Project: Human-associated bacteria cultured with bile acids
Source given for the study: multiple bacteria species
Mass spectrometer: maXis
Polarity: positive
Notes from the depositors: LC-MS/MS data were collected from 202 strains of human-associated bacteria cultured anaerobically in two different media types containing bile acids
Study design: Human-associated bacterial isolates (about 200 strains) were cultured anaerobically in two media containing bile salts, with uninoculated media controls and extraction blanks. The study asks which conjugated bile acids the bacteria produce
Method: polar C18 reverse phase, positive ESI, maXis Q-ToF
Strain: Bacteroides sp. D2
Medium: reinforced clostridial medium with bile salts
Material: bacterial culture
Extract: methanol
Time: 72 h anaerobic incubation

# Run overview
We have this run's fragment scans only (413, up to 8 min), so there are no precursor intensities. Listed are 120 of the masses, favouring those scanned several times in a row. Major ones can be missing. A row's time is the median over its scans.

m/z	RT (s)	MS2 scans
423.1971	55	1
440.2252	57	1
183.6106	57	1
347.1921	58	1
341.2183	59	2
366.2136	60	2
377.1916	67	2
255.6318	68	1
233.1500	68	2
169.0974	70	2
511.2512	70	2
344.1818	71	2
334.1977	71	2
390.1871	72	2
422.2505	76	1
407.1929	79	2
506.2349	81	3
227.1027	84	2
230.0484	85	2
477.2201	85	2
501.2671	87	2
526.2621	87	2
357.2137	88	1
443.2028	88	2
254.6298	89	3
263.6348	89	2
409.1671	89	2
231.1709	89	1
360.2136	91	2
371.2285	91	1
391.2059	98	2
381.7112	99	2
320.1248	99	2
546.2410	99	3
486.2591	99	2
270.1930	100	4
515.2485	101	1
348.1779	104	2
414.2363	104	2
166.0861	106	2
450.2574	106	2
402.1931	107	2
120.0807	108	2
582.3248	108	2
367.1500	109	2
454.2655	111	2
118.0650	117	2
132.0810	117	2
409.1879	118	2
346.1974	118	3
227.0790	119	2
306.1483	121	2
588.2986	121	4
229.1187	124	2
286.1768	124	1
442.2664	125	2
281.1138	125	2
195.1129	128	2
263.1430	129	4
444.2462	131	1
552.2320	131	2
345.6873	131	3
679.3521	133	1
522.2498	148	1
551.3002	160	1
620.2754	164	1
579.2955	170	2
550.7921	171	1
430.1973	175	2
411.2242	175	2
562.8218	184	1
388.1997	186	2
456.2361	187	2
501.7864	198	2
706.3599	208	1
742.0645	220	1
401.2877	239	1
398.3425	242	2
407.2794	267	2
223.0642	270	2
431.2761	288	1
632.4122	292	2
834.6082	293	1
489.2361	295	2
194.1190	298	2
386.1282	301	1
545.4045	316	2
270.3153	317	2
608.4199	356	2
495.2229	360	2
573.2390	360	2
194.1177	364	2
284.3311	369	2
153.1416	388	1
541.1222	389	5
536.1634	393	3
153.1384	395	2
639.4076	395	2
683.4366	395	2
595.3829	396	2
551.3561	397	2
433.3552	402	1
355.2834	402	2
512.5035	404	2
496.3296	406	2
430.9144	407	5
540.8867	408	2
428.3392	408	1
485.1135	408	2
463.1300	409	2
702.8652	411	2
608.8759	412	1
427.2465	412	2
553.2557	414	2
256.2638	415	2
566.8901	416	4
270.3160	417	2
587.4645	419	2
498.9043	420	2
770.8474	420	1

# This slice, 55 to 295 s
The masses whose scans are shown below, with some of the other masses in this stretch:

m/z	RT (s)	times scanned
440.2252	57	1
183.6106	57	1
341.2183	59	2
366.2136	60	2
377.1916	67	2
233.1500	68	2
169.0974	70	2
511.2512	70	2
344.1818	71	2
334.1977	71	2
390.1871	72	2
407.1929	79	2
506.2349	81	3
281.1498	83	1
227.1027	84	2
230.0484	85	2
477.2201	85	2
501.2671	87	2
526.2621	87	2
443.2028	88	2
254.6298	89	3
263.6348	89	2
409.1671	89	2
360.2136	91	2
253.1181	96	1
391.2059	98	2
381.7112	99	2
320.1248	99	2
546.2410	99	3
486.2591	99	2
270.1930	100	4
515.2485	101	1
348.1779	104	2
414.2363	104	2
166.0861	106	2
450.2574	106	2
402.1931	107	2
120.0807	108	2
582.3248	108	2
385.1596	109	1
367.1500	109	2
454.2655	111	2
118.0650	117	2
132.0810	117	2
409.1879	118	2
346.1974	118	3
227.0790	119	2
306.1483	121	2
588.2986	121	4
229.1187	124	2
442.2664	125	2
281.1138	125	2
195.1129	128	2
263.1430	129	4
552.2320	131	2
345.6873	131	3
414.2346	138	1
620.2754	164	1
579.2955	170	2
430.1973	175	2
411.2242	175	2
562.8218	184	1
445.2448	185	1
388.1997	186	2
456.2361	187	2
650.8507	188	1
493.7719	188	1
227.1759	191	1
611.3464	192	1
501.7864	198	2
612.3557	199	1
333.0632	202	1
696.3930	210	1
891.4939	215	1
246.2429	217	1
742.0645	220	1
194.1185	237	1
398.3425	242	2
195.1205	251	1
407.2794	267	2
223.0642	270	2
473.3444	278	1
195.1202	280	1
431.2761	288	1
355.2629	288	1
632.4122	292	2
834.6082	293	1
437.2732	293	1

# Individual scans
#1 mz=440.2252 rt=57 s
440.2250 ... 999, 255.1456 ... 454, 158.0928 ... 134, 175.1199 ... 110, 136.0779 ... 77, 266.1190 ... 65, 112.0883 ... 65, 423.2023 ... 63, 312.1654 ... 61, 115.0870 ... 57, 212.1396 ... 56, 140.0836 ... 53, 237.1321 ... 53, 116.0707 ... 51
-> C18H30N7O6+; most likely C18H29N7O6 as [M+H]+. No structure assigned. A better scan would help confirm this.
Peak assignments:
  440.2250 = C18H30N7O6+ (precursor)
  312.1654 = C13H22N5O4+
  255.1456 = C11H19N4O3+
  212.1396 = C10H18N3O2+
  175.1199 = C6H15N4O2+
  158.0928 = C6H12N3O2+
  116.0707 = C5H10NO2+
  115.0870 = C5H11N2O+
Chance of each structure for C18H29N7O6 [M+H]+:
  0.13 N=C(N)NCCCC(NC(=O)C1CCCN1C(=O)CNC(=O)C1CCC(=O)N1)C(=O)O (in silico)
  0.87 something else

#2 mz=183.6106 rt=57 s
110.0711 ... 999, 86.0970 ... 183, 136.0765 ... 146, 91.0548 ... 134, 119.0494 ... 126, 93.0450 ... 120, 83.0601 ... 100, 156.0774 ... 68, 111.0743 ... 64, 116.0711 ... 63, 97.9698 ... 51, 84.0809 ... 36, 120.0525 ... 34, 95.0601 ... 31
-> Not annotated.

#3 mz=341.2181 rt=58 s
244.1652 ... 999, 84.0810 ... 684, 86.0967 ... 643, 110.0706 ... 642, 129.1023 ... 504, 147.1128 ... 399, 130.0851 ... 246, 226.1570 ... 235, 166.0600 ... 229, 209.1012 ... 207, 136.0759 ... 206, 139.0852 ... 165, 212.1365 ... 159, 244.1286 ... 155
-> C16H29N4O4+; most likely C16H28N4O4 as [M+H]+. No structure assigned.
Peak assignments:
  244.1652 = C11H22N3O3+ (loss of C5H7NO)
  244.1286 = C10H18N3O4+ (loss of C6H11N)
  147.1128 = C6H15N2O2+
  136.0759 = C8H10NO+
  129.1023 = C6H13N2O+
  110.0706 = C5H8N3+
  86.0967 = C5H12N+
  84.0810 = C5H10N+
Chance of each structure for C16H28N4O4 [M+H]+:
  0.10 prolylprolyllysine, NCCCCC(NC(=O)C1CCCN1C(=O)C1CCCN1)C(=O)O
  0.90 something else

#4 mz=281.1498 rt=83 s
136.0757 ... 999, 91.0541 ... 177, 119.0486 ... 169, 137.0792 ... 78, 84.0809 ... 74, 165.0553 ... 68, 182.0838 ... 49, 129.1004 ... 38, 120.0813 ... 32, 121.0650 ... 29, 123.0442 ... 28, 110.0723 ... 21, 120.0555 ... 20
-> Tentative: Tyrosyl-Valine (C14H20N2O4, [M+H]+), CC(C)C(NC(=O)C(N)Cc1ccc(O)cc1)C(=O)O, or a close isomer. (Organic acids and derivatives / Carboxylic acids and derivatives).
Peak assignments:
  136.0757 = C8H10NO+
  121.0650 = C8H9O+
  120.0813 = C8H10N+
  119.0486 = C8H7O+
  91.0541 = C7H7+
  84.0809 = C5H10N+

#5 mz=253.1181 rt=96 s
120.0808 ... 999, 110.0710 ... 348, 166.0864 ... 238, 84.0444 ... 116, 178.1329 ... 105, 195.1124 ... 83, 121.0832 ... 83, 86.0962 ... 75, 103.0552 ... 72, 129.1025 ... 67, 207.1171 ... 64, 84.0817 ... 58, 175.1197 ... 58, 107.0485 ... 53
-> C12H17N2O4+; most likely C12H16N2O4 as [M+H]+. No structure assigned. Class: Carboxylic acids and derivatives.
Peak assignments:
  195.1124 = C10H15N2O2+ (loss of C2H2O2)
  166.0864 = C9H12NO2+ (loss of C3H5NO2)
  129.1025 = C6H13N2O+
  120.0808 = C8H10N+
  107.0485 = C7H7O+
  103.0552 = C8H7+
  86.0962 = C5H12N+
  84.0817 = C5H10N+
  84.0444 = C4H6NO+
Chance of each structure for C12H16N2O4 [M+H]+:
  0.15 Ser-phe, NC(CO)C(=O)NC(Cc1ccccc1)C(=O)O
  0.04 H-Phe-Ser-OH, NC(Cc1ccccc1)C(=O)NC(CO)C(=O)O
  0.81 something else

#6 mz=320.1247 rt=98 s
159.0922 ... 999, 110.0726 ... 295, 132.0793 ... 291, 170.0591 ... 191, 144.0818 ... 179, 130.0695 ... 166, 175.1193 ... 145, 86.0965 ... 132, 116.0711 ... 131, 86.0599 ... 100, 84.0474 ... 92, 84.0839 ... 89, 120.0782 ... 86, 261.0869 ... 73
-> C15H18N3O5+; most likely C15H17N3O5 as [M+H]+. No structure assigned. Class: Carboxylic acids and derivatives.
Peak assignments:
  261.0869 = C13H13N2O4+ (loss of C2H5NO)
  159.0922 = C10H11N2+
  144.0818 = C10H10N+
  116.0711 = C5H10NO2+
  86.0965 = C5H12N+
  86.0599 = C4H8NO+
Chance of each structure for C15H17N3O5 [M+H]+:
  0.38 Tryptophyl-Aspartate, NC(Cc1c[nH]c2ccccc12)C(=O)NC(CC(=O)O)C(=O)O
  0.04 aspartyltryptophan, NC(CC(=O)O)C(=O)NC(Cc1c[nH]c2ccccc12)C(=O)O
  0.58 something else

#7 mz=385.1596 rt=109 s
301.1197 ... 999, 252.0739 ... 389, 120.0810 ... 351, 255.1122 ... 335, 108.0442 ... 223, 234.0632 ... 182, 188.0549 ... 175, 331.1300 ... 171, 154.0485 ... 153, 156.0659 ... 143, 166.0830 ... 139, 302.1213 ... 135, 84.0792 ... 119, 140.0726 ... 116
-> C17H25N2O8+; most likely C17H24N2O8 as [M+H]+. No structure assigned. Class: Carboxylic acids and derivatives.
Peak assignments:
  331.1300 = C17H19N2O5+ (loss of 3 H2O)
  301.1197 = C16H17N2O4+
  255.1122 = C15H15N2O2+
  252.0739 = C11H12N2O5+•
  234.0632 = C11H10N2O4+•
  188.0549 = C7H10NO5+
  156.0659 = C7H10NO3+
  120.0810 = C8H10N+
  108.0442 = C6H6NO+
Chance of each structure for C17H24N2O8 [M+H]+:
  0.07 O=C(CNCC(=O)C(O)C(O)C(O)CO)NC(Cc1ccccc1)C(=O)O (in silico)
  0.06 O=C(CNCC1(O)OC(CO)C(O)C1O)NC(Cc1ccccc1)C(=O)O (in silico)
  0.87 something else

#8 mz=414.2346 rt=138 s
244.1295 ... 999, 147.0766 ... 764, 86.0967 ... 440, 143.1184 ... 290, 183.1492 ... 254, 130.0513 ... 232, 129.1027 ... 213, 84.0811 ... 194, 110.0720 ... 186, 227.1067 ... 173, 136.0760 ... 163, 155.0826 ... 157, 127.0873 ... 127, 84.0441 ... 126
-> C18H32N5O6+; most likely C18H31N5O6 as [M+H]+. No structure assigned. Class: Polypeptides.
Peak assignments:
  244.1295 = C10H18N3O4+
  227.1067 = C15H15O2+
  183.1492 = C10H19N2O+
  147.0766 = C5H11N2O3+
  143.1184 = C7H15N2O+
  136.0760 = C8H10NO+
  129.1027 = C6H13N2O+
  127.0873 = C6H11N2O+
  110.0720 = C5H8N3+
  86.0967 = C5H12N+
  84.0811 = C5H10N+
  84.0441 = C4H6NO+

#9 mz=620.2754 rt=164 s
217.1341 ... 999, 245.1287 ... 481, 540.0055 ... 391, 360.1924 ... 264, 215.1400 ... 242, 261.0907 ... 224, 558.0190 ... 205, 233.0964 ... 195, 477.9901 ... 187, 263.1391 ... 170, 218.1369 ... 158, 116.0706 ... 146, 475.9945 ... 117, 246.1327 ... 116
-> C29H42N5O8S+; most likely C29H41N5O8S as [M+H]+. No structure assigned. Class: Polypeptides.
Peak assignments:
  263.1391 = C14H19N2O3+
  245.1287 = C14H17N2O2+
  217.1341 = C13H17N2O+
  215.1400 = C10H19N2O3+
  116.0706 = C5H10NO2+
Chance of each structure for C29H41N5O8S [M+H]+:
  0.23 CSCCC(NC(=O)C(N)CCC(=O)O)C(=O)N1CCCC1C(=O)NC(Cc1ccccc1)C(=O)N1CCCC1C(=O)O (in silico)
  0.77 something else

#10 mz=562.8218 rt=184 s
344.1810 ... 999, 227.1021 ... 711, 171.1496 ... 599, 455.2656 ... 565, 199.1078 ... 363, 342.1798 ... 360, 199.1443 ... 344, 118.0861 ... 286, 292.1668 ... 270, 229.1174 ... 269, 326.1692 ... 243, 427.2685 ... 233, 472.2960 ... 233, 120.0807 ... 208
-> Low-mass fragments fit 171.1496 C9H19N2O+, 120.0807 C8H10N+, 118.0861 C5H12NO2+.

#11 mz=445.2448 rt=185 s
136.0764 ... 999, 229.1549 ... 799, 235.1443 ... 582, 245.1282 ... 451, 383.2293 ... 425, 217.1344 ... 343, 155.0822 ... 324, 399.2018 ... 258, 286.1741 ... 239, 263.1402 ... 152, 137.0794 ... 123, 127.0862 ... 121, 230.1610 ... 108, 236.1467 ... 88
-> Mass differences fit C2H6O to 399.2018. Low-mass fragments fit 136.0764 C8H10NO+. Candidate ion formulas, none certain: C23H33N4O5+ 0.13.

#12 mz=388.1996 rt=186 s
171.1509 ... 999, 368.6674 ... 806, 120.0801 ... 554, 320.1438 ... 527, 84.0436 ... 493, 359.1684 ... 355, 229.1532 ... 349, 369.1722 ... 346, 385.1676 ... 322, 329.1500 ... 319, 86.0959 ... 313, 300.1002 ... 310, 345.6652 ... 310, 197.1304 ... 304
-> Low-mass fragments fit 120.0801 C8H10N+, 86.0959 C5H12N+, 84.0436 C4H6NO+.

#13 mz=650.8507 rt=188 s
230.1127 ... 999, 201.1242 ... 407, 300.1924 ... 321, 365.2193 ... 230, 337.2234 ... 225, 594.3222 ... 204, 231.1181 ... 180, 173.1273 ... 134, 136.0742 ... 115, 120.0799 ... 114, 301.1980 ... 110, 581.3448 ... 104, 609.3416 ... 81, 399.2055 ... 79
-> Low-mass fragments fit 120.0799 C8H10N+.

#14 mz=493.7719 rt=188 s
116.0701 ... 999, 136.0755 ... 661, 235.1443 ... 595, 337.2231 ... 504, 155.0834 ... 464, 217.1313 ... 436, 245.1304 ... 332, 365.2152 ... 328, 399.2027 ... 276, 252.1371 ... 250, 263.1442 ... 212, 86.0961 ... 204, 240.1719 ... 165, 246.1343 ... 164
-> Low-mass fragments fit 116.0701 C5H10NO2+, 86.0961 C5H12N+.

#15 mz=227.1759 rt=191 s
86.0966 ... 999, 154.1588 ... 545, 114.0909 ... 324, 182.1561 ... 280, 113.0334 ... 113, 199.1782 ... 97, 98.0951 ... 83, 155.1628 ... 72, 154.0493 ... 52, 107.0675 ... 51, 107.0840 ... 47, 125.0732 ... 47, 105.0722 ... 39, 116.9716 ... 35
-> Composition C12H23N2O2+; not identified further. Class: Carboxylic acids and derivatives. A better scan would help confirm this.
Peak assignments:
  154.1588 = C10H20N+ (loss of C2H3NO2)
  114.0909 = C6H12NO+
  86.0966 = C5H12N+
Chance of each structure:
  0.13 Cyclo(L-leucyl-leucyl), CC(C)CC1NC(=O)C(CC(C)C)NC1=O as [M+H]+
  0.12 Leucylleucine, CC(C)CC(N)C(=O)NC(CC(C)C)C(=O)O as [M+H-H2O]+
  0.04 Cyclo-(Leu-Ile), CCC(C)C1N=C(O)C(CC(C)C)N=C1O as [M+H]+
  0.71 something else

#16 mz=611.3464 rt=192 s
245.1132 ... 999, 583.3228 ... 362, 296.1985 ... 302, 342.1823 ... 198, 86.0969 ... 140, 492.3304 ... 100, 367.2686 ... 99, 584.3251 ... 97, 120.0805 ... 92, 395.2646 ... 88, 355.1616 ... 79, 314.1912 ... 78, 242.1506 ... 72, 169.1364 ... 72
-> Low-mass fragments fit 120.0805 C8H10N+, 86.0969 C5H12N+.

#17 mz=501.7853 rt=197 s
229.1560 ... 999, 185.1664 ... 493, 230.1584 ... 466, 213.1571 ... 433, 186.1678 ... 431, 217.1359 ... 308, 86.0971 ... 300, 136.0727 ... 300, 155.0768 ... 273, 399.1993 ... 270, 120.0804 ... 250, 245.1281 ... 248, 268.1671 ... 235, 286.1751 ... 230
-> Low-mass fragments fit 120.0804 C8H10N+, 86.0971 C5H12N+.

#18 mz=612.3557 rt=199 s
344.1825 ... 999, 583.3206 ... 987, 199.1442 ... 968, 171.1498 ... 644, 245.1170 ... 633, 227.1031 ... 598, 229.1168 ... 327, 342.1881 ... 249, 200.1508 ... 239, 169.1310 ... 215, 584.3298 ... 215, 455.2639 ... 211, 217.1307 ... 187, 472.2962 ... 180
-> Low-mass fragments fit 171.1498 C9H19N2O+.

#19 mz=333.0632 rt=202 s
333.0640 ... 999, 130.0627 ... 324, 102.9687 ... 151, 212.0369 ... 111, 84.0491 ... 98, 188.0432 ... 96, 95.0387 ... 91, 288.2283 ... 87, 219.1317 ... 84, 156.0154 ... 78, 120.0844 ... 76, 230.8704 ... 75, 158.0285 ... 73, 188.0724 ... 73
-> [M+Na]+ of C12H14N4O4S; best candidate, uncertain: Sulfadimethoxine, COc1cc(NS(=O)(=O)c2ccc(N)cc2)nc(OC)n1. Another ion of the same compound would help confirm this.
Peak assignments:
  333.0640 = C12H14N4NaO4S+ (precursor)
  212.0369 = C9H10NO3S+
  188.0432 = C7H7N3NaO2+
  130.0627 = C7H9NNa+

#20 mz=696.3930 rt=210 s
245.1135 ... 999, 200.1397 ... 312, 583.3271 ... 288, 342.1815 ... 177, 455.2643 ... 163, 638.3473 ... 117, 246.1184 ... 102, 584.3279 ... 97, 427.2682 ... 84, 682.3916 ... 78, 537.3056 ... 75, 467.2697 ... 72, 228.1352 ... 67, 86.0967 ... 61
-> Low-mass fragments fit 86.0967 C5H12N+.

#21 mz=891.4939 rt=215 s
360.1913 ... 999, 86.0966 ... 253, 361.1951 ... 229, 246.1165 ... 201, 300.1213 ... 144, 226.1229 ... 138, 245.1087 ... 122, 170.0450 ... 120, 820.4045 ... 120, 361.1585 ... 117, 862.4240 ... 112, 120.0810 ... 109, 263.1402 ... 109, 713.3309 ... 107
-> Low-mass fragments fit 120.0810 C8H10N+, 86.0966 C5H12N+.

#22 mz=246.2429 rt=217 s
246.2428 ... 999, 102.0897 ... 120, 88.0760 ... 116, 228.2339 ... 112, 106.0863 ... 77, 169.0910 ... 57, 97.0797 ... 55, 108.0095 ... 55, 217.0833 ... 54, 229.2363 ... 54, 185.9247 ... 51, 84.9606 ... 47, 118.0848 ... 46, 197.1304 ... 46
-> Composition C14H32NO2+; not identified further.

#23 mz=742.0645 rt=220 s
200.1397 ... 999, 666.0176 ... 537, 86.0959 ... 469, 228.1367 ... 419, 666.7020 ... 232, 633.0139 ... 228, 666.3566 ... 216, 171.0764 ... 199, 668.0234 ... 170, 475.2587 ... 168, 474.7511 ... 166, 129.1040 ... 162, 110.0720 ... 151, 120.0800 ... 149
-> Low-mass fragments fit 171.0764 C7H11N2O3+, 120.0800 C8H10N+, 86.0959 C5H12N+.

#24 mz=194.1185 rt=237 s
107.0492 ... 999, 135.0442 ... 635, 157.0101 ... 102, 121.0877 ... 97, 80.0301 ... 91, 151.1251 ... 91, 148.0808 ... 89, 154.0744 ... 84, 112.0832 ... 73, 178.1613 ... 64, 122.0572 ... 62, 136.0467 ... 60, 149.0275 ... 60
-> Composition C11H16NO2+; not identified further. A better scan would help confirm this.
Peak assignments:
  135.0442 = C8H7O2+ (loss of C3H9N)
  107.0492 = C7H7O+ (loss of C4H9NO)

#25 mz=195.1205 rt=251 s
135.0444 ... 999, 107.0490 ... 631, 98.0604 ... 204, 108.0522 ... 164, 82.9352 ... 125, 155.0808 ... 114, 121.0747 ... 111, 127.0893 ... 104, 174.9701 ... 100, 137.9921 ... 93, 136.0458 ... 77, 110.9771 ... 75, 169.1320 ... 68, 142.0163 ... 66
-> Ion formula probably C11H16NO2+. The selected precursor is its M+1 isotope peak.

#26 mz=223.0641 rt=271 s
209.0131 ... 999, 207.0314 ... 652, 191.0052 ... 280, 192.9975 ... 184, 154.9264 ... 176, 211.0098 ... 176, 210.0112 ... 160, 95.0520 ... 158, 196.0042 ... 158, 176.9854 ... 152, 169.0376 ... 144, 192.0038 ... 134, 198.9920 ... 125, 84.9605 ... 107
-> Ion formula probably C9H19S3+. A better scan would help confirm this. Much of the strong signal is not assigned to this ion.

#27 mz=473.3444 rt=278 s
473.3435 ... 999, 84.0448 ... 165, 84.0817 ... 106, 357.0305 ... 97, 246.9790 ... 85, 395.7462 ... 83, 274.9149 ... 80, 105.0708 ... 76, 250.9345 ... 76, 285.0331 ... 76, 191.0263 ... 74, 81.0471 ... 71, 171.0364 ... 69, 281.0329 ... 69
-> Low-mass fragments fit 105.0708 C8H9+, 84.0817 C5H10N+, 84.0448 C4H6NO+.

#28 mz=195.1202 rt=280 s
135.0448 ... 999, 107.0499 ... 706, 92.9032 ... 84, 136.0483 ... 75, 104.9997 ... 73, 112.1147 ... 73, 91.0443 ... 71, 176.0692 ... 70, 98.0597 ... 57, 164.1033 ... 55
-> Ion formula probably C11H16NO2+. The selected precursor is its M+1 isotope peak.

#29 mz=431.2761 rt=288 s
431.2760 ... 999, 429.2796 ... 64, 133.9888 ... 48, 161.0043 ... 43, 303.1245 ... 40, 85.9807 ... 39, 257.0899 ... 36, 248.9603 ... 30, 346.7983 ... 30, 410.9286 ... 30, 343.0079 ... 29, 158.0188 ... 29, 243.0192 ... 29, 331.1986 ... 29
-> Composition C24H40NaO5+; not identified further. A better scan would help confirm this.

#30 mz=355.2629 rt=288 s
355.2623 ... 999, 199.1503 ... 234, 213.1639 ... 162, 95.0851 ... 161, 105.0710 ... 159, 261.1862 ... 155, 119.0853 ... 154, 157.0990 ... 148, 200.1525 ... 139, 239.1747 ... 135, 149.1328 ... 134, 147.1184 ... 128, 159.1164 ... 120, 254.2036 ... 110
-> Composition C24H35O2+; not identified further.

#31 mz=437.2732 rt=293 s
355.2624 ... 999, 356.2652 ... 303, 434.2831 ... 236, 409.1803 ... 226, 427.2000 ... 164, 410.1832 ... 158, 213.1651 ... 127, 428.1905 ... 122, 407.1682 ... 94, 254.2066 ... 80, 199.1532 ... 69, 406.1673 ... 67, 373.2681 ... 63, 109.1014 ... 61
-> Ion formula probably C25H41O4S+. A better scan would help confirm this. Much of the strong signal is not assigned to this ion.

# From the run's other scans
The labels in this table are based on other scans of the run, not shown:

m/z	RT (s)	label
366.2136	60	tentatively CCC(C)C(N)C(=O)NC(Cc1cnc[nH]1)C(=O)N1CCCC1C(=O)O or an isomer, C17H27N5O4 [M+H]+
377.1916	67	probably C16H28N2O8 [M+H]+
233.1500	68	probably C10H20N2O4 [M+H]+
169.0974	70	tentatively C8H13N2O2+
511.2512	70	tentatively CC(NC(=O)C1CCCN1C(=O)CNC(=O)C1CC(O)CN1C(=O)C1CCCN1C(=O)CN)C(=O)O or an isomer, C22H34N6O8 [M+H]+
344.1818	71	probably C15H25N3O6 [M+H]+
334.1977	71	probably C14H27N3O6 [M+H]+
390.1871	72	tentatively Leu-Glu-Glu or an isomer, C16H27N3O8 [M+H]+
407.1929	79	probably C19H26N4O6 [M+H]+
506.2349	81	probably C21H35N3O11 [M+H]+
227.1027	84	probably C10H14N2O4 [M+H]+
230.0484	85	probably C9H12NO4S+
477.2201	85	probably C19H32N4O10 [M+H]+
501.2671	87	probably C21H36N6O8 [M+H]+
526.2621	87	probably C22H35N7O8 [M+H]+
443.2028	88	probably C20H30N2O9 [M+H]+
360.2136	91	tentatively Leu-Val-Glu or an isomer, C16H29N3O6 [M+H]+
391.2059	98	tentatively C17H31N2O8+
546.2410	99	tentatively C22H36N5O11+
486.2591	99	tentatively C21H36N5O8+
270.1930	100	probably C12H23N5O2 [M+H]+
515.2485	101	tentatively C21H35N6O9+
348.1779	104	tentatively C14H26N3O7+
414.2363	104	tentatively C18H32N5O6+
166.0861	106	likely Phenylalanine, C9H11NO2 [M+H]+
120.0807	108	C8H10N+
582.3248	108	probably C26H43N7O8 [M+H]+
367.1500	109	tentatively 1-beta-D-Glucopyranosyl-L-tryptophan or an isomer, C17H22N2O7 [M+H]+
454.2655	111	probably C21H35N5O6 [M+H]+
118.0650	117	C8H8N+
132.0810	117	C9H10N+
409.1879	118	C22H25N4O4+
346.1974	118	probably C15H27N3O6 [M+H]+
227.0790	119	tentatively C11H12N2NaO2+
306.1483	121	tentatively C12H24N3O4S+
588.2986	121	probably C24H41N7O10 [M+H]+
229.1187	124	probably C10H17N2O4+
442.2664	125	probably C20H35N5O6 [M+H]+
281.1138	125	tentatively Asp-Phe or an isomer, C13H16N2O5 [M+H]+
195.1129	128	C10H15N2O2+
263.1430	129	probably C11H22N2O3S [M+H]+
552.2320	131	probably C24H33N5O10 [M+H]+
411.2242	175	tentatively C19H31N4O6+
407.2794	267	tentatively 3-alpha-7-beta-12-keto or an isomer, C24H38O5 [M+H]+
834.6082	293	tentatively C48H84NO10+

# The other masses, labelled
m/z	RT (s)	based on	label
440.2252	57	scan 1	probably C18H29N7O6 [M+H]+
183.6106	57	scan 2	unknown
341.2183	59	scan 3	probably C16H28N4O4 [M+H]+
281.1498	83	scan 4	tentatively Tyrosyl-Valine or an isomer, C14H20N2O4 [M+H]+
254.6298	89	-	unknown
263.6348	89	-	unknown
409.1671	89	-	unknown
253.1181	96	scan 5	probably C12H16N2O4 [M+H]+
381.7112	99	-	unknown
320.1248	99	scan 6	probably C15H17N3O5 [M+H]+
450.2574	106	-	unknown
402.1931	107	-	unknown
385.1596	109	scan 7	probably C17H24N2O8 [M+H]+
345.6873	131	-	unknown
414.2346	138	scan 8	probably C18H31N5O6 [M+H]+
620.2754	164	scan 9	probably C29H41N5O8S [M+H]+
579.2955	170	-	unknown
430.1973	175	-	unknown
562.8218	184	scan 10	unknown
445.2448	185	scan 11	unknown
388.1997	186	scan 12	unknown
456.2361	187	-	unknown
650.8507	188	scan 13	unknown
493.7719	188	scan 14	unknown
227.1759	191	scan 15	probably C12H23N2O2+
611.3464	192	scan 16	unknown
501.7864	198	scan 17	unknown
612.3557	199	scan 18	unknown
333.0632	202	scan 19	tentatively Sulfadimethoxine, C12H14N4O4S [M+Na]+, often an added standard
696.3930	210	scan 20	unknown
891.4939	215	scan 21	unknown
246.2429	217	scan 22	probably C14H32NO2+
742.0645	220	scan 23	unknown
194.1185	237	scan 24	probably C11H16NO2+
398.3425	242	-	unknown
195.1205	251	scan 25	perhaps an isotope peak of C11H16NO2+
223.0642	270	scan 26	tentatively C9H19S3+ (the spectrum may be mixed)
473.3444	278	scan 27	unknown
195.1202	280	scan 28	perhaps an isotope peak of C11H16NO2+
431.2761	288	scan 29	probably C24H40NaO5+
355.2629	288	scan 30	probably C24H35O2+
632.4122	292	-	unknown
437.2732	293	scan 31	tentatively C25H41O4S+ (the spectrum may be mixed)